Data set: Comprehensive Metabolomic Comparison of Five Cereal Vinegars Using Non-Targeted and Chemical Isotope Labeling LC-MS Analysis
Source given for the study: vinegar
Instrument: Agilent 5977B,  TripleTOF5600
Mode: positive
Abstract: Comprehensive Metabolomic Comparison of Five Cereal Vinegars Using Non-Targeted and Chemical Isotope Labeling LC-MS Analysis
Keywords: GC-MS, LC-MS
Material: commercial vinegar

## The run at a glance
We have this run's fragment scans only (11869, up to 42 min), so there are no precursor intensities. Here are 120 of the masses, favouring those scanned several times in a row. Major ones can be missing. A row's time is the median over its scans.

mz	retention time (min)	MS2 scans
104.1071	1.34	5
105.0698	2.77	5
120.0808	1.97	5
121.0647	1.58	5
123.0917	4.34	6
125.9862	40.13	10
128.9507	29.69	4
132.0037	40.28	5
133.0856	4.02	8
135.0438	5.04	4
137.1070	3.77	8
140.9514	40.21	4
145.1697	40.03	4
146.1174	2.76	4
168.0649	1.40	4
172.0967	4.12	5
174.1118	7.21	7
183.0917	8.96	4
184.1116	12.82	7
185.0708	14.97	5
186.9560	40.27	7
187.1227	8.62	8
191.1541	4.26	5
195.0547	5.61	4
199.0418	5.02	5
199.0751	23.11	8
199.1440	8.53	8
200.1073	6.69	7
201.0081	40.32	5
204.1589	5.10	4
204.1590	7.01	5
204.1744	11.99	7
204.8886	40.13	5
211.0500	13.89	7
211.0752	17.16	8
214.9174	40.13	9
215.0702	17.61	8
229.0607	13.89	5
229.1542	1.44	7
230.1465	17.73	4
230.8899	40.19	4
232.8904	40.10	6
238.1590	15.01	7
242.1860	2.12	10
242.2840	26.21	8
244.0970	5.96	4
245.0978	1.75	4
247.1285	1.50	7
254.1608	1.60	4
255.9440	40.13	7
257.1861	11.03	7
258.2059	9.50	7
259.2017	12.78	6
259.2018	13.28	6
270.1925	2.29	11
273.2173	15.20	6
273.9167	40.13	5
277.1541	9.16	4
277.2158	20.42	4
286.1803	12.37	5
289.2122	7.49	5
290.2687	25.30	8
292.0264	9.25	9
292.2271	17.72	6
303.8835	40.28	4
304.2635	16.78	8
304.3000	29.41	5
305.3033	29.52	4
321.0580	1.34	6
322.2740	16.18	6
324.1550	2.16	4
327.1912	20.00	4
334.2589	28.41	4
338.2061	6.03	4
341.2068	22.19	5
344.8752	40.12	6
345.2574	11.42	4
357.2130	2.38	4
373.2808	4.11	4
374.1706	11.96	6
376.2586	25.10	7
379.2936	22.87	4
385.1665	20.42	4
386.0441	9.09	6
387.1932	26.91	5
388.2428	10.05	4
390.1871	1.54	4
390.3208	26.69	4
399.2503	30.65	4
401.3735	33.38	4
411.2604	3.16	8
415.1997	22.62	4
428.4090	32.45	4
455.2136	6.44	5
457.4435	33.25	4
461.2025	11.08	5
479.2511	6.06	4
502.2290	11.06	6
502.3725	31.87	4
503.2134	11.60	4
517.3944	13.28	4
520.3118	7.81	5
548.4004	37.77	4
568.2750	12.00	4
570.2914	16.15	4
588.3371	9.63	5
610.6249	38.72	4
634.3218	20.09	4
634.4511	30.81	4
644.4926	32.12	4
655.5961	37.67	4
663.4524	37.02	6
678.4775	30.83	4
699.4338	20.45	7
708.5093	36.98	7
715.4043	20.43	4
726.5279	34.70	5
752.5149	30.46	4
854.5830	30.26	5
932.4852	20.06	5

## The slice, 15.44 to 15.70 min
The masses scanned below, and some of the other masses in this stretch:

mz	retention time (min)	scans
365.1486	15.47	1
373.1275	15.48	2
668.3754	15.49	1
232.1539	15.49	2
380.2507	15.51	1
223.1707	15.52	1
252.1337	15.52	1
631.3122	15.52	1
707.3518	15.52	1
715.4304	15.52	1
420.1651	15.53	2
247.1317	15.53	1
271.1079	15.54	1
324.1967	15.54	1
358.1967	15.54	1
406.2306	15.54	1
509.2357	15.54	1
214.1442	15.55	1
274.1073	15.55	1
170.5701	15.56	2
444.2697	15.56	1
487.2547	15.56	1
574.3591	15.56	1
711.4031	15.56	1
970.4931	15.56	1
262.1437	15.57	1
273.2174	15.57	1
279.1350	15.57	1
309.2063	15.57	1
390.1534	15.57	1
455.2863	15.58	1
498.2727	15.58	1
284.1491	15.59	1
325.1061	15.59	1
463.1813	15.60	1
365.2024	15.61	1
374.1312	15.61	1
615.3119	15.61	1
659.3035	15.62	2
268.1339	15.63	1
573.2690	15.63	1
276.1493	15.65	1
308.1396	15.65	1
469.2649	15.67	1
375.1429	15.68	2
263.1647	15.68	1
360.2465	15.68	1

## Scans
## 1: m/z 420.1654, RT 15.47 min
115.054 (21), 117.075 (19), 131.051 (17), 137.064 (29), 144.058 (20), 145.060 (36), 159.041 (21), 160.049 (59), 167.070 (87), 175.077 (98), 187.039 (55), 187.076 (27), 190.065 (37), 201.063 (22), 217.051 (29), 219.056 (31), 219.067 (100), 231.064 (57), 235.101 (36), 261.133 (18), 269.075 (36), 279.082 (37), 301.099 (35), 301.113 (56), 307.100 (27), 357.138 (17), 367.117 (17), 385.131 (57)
Ion formula probably C21H26NO8+. (p = 0.78).
Peak assignments:
  385.131 C21H21O7+ (H2O + NH3 lost)
  367.117 C21H19O6+ (2 H2O + NH3 lost)
  261.133 C12H21O6+
  231.064 C13H11O4+
  217.051 C12H9O4+
  190.065 C14H8N+
  187.076 C12H11O2+
  187.039 C11H7O3+
  175.077 C11H11O2+
  167.070 C9H11O3+
  115.054 C9H7+

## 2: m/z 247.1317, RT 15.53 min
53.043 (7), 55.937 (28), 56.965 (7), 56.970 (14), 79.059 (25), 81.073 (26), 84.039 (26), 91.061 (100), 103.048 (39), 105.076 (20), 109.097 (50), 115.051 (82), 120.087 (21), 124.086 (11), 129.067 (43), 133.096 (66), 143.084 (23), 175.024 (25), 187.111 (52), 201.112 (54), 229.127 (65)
Ion formula probably C15H19O3+. The call may need more than this one scan. Much of the strong signal is not assigned to this ion.

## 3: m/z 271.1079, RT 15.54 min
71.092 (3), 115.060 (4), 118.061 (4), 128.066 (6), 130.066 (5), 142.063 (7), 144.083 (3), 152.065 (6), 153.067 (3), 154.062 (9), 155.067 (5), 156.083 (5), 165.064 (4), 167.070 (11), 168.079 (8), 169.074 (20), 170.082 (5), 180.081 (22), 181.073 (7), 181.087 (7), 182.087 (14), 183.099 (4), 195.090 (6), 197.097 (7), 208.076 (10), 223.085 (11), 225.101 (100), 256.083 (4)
Best formula C15H14N2O3 as [M+H]+; not identified further.
Peak assignments:
  225.101 C14H13N2O+ (CH2O2 lost)
  223.085 C14H11N2O+ (CH4O2 lost)
  208.076 C14H10NO+ (CH5NO2 lost)
  197.097 C14H13O+ (CH2N2O2 lost)
  180.081 C13H10N+ (C2H5NO3 lost)
  167.070 C9H11O3+
  130.066 C9H8N+

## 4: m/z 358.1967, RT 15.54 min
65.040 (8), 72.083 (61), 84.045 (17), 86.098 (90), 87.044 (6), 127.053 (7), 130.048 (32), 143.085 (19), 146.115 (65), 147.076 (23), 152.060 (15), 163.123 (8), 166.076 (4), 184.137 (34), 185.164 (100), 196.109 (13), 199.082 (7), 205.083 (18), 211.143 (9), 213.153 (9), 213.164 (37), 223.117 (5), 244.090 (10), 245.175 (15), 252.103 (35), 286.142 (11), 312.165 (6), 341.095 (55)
Small ions: 147.076 C5H11N2O3+, 87.044 C4H7O2+, 86.098 C5H12N+, 84.045 C4H6NO+, 65.040 C5H5+.

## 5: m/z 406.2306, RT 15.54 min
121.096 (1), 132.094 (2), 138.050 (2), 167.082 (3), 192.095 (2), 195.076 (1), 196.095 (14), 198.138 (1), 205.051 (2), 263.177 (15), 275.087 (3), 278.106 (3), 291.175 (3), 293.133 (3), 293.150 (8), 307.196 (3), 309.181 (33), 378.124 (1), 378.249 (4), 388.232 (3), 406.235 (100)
Ion formula probably C19H33N3NaO5+. This ion alone may not settle the call. (p = 0.70).
Peak assignments:
  406.235 C19H33N3NaO5+ precursor
  205.051 C11H9O4+
  196.095 C8H15NNaO3+
  195.076 C9H11N2O3+
  167.082 C8H11N2O2+

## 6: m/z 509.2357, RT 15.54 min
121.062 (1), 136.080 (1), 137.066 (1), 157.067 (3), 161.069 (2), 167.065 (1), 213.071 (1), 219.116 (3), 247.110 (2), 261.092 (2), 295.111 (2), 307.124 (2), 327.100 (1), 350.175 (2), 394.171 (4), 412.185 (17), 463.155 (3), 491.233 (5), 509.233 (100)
C25H34N4NaO6+; most likely C25H34N4O6 as [M+Na]+. No structure assigned. (p = 0.90). Class: Polypeptides. This ion alone may not settle the call.
Peak assignments:
  509.233 C25H34N4NaO6+ precursor
  394.171 C20H25N3NaO4+
  307.124 C22H15N2+
  295.111 C22H15O+
  261.092 C18H13O2+
  213.071 C17H9+
  167.065 C4H11N2O5+
  161.069 C7H10N2NaO+

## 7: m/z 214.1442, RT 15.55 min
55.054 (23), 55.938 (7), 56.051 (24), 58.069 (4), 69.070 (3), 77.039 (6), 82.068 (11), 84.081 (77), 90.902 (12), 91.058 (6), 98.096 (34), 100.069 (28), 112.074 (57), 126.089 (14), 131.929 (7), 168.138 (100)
C11H20NO3+; most likely C11H19NO3 as [M+H]+. No structure assigned. (p = 0.94). Class: Carboxylic acids and derivatives.
Structure candidates for C11H19NO3 [M+H]+, most likely first:
  4-methyl-2-(2-oxopiperidin-1-yl)pentanoic acid, CC(C)CC(C(=O)O)N1CCCCC1=O: 0.17
  2-(2-oxopiperidin-1-yl)hexanoic acid, CCCCC(C(=O)O)N1CCCCC1=O: 0.03
  something else: 0.80
Peak assignments:
  168.138 C10H18NO+ (CH2O2 lost)
  98.096 C6H12N+
  84.081 C5H10N+
  77.039 C6H5+
  56.051 C3H6N+
  55.054 C4H7+

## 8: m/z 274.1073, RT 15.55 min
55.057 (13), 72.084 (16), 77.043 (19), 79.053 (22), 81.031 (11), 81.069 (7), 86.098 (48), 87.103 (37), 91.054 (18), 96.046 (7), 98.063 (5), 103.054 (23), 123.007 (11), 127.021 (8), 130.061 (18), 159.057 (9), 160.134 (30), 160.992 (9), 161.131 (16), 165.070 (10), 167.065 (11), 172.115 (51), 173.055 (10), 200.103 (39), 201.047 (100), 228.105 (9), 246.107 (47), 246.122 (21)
Ion formula probably C15H16NO4+. Much of the strong signal is not assigned to this ion.

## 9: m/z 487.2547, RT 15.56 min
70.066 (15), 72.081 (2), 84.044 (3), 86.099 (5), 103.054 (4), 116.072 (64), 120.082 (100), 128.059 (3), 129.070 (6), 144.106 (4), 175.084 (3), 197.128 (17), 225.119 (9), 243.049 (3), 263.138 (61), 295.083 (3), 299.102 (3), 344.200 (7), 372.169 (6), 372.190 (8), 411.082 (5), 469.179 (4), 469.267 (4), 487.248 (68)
Comes out with scan 6, and together they fit one molecule, C25H34N4O6, as [M+Na]+ there and [M+H]+ here. Without that clue: Small ions: 129.070 C10H9+, 120.082 C8H10N+, 70.066 C4H8N+.

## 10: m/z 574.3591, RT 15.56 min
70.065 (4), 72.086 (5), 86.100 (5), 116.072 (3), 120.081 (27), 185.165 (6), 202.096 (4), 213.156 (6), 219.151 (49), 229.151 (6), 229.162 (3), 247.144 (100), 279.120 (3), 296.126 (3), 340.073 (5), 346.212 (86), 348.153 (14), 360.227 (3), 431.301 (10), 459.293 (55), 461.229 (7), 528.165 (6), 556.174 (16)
C30H48N5O6+; most likely C30H47N5O6 as [M+H]+. No structure assigned. (p = 0.90).
Peak assignments:
  459.293 C25H39N4O4+
  431.301 C24H39N4O3+
  348.153 C17H22N3O5+
  346.212 C19H28N3O3+
  247.144 C14H19N2O2+
  185.165 C10H21N2O+
  120.081 C8H10N+
  70.065 C4H8N+

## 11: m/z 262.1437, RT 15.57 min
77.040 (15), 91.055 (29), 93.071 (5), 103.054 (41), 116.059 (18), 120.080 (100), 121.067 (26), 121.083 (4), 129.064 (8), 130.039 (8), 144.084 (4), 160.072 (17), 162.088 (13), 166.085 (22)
C15H20NO3+; most likely C15H19NO3 as [M+H]+. No structure assigned. (p = 0.99).
Peak assignments:
  120.080 C8H10N+
  103.054 C8H7+
  93.071 C7H9+
  91.055 C7H7+

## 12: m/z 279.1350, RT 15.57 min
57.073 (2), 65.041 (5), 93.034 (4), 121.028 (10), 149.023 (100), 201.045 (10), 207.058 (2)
Ion formula probably C14H19N2O4+. (p = 0.61).
Peak assignments:
  149.023 C8H5O3+
  121.028 C7H5O2+

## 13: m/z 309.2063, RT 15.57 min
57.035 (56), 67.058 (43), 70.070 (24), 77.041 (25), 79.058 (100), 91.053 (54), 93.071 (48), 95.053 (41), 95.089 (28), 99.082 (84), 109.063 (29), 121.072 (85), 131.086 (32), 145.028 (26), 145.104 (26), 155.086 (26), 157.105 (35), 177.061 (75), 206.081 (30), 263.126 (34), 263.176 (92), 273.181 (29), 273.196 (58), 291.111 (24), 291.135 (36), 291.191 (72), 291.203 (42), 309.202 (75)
Small ions: 131.086 C10H11+, 99.082 C6H11O+, 93.071 C7H9+.

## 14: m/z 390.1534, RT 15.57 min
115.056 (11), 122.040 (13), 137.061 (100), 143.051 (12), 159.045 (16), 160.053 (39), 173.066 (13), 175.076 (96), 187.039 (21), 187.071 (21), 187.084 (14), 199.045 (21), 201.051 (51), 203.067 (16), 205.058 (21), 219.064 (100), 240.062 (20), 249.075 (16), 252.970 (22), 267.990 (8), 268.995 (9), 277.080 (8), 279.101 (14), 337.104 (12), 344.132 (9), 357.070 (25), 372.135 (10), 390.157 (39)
C20H24NO7+; most likely C20H23NO7 as [M+H]+. No structure assigned. (p = 0.78).
Peak assignments:
  390.157 C20H24NO7+ precursor
  279.101 C18H15O3+
  249.075 C13H13O5+
  219.064 C12H11O4+
  187.039 C11H7O3+
  175.076 C11H11O2+
  159.045 C10H7O2+
  115.056 C9H7+

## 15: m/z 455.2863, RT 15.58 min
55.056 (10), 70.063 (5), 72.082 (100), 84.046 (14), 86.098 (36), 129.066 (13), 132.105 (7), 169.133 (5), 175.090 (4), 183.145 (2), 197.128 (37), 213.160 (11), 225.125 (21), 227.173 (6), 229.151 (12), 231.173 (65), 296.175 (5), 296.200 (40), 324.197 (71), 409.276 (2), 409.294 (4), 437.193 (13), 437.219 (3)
C22H39N4O6+; most likely C22H38N4O6 as [M+H]+. No structure assigned. (p = 0.86).
Peak assignments:
  324.197 C21H26NO2+
  296.200 C20H26NO+
  225.125 C11H17N2O3+
  213.160 C11H21N2O2+
  197.128 C10H17N2O2+
  169.133 C9H17N2O+
  129.066 C5H9N2O2+
  72.082 C4H10N+

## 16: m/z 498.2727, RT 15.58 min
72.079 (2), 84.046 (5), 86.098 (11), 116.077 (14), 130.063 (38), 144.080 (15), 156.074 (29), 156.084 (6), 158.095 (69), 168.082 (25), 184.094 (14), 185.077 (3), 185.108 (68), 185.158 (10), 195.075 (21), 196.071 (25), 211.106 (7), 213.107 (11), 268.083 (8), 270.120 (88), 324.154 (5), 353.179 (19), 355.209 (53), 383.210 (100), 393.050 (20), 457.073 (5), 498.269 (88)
C26H36N5O5+; most likely C26H35N5O5 as [M+H]+. No structure assigned. (p = 0.93). Class: Polypeptides.
Peak assignments:
  498.269 C26H36N5O5+ precursor
  383.210 C21H27N4O3+
  353.179 C23H21N4+
  324.154 C15H22N3O5+
  270.120 C10H16N5O4+
  268.083 C13H10N5O2+
  196.071 C8H10N3O3+
  185.108 C12H13N2+
  168.082 C12H10N+
  158.095 C11H12N+
  144.080 C10H10N+
  86.098 C5H12N+

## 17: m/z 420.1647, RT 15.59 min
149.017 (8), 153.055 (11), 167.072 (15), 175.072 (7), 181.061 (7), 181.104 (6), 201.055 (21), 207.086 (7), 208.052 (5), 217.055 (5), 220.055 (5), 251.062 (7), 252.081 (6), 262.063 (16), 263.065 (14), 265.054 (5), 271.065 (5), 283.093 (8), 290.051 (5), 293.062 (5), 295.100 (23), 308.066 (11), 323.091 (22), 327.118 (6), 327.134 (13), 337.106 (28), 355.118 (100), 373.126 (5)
Ion formula probably C21H26NO8+. A better scan would help confirm this. (p = 0.73).
Peak assignments:
  373.126 C20H21O7+ (CH5NO lost)
  355.118 C20H19O6+
  337.106 C20H17O5+
  323.091 C19H15O5+
  207.086 C8H15O6+
  201.055 C12H9O3+
  153.055 C8H9O3+

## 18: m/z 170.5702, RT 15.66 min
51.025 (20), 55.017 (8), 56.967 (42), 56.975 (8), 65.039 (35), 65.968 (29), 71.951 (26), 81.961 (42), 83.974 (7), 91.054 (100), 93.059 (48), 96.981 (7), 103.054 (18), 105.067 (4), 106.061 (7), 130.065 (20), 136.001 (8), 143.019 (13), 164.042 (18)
No annotation.

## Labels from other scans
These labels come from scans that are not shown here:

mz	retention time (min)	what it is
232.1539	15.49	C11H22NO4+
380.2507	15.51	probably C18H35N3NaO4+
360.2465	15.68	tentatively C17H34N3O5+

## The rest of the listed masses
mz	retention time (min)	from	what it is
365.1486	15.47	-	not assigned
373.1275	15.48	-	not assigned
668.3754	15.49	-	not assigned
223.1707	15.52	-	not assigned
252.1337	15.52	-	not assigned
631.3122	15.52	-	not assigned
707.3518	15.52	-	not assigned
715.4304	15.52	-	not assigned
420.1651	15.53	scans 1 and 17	tentatively C21H26NO8+
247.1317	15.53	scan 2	tentatively C15H19O3+ (the spectrum may be mixed)
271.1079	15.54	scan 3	probably C15H14N2O3 [M+H]+
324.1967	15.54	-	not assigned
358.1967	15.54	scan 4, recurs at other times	not assigned (perhaps background, or a peak's tail)
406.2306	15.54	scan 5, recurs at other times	tentatively C19H33N3NaO5+ (perhaps background, or a peak's tail)
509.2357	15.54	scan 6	probably C25H34N4O6 [M+Na]+
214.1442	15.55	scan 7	probably C11H19NO3 [M+H]+
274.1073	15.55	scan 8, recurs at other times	tentatively C15H16NO4+ (the spectrum may be mixed) (perhaps background, or a peak's tail)
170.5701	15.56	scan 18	not assigned
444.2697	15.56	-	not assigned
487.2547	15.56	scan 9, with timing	probably [M+H]+ of the molecule that gives 509.2357 (C25H34N4O6)
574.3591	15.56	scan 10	probably C30H47N5O6 [M+H]+
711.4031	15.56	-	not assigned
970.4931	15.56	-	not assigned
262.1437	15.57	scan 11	probably C15H19NO3 [M+H]+
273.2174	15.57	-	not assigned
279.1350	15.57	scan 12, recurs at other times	tentatively C14H19N2O4+ (perhaps background, or a peak's tail)
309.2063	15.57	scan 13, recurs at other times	not assigned (perhaps background, or a peak's tail)
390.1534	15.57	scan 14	probably C20H23NO7 [M+H]+
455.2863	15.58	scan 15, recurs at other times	probably C22H38N4O6 [M+H]+ (perhaps background, or a peak's tail)
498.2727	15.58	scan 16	probably C26H35N5O5 [M+H]+
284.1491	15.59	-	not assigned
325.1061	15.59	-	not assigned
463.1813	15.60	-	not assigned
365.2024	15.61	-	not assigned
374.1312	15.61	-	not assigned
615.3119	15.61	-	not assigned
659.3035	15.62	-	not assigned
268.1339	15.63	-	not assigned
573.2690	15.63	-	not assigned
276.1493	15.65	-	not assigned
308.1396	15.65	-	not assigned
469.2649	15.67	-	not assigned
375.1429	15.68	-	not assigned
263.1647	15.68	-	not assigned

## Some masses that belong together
- At 15.54 min, 2 masses probably come from one molecule, C25H34N4O6: 509.2357 [M+Na]+ and 487.2547 [M+H]+.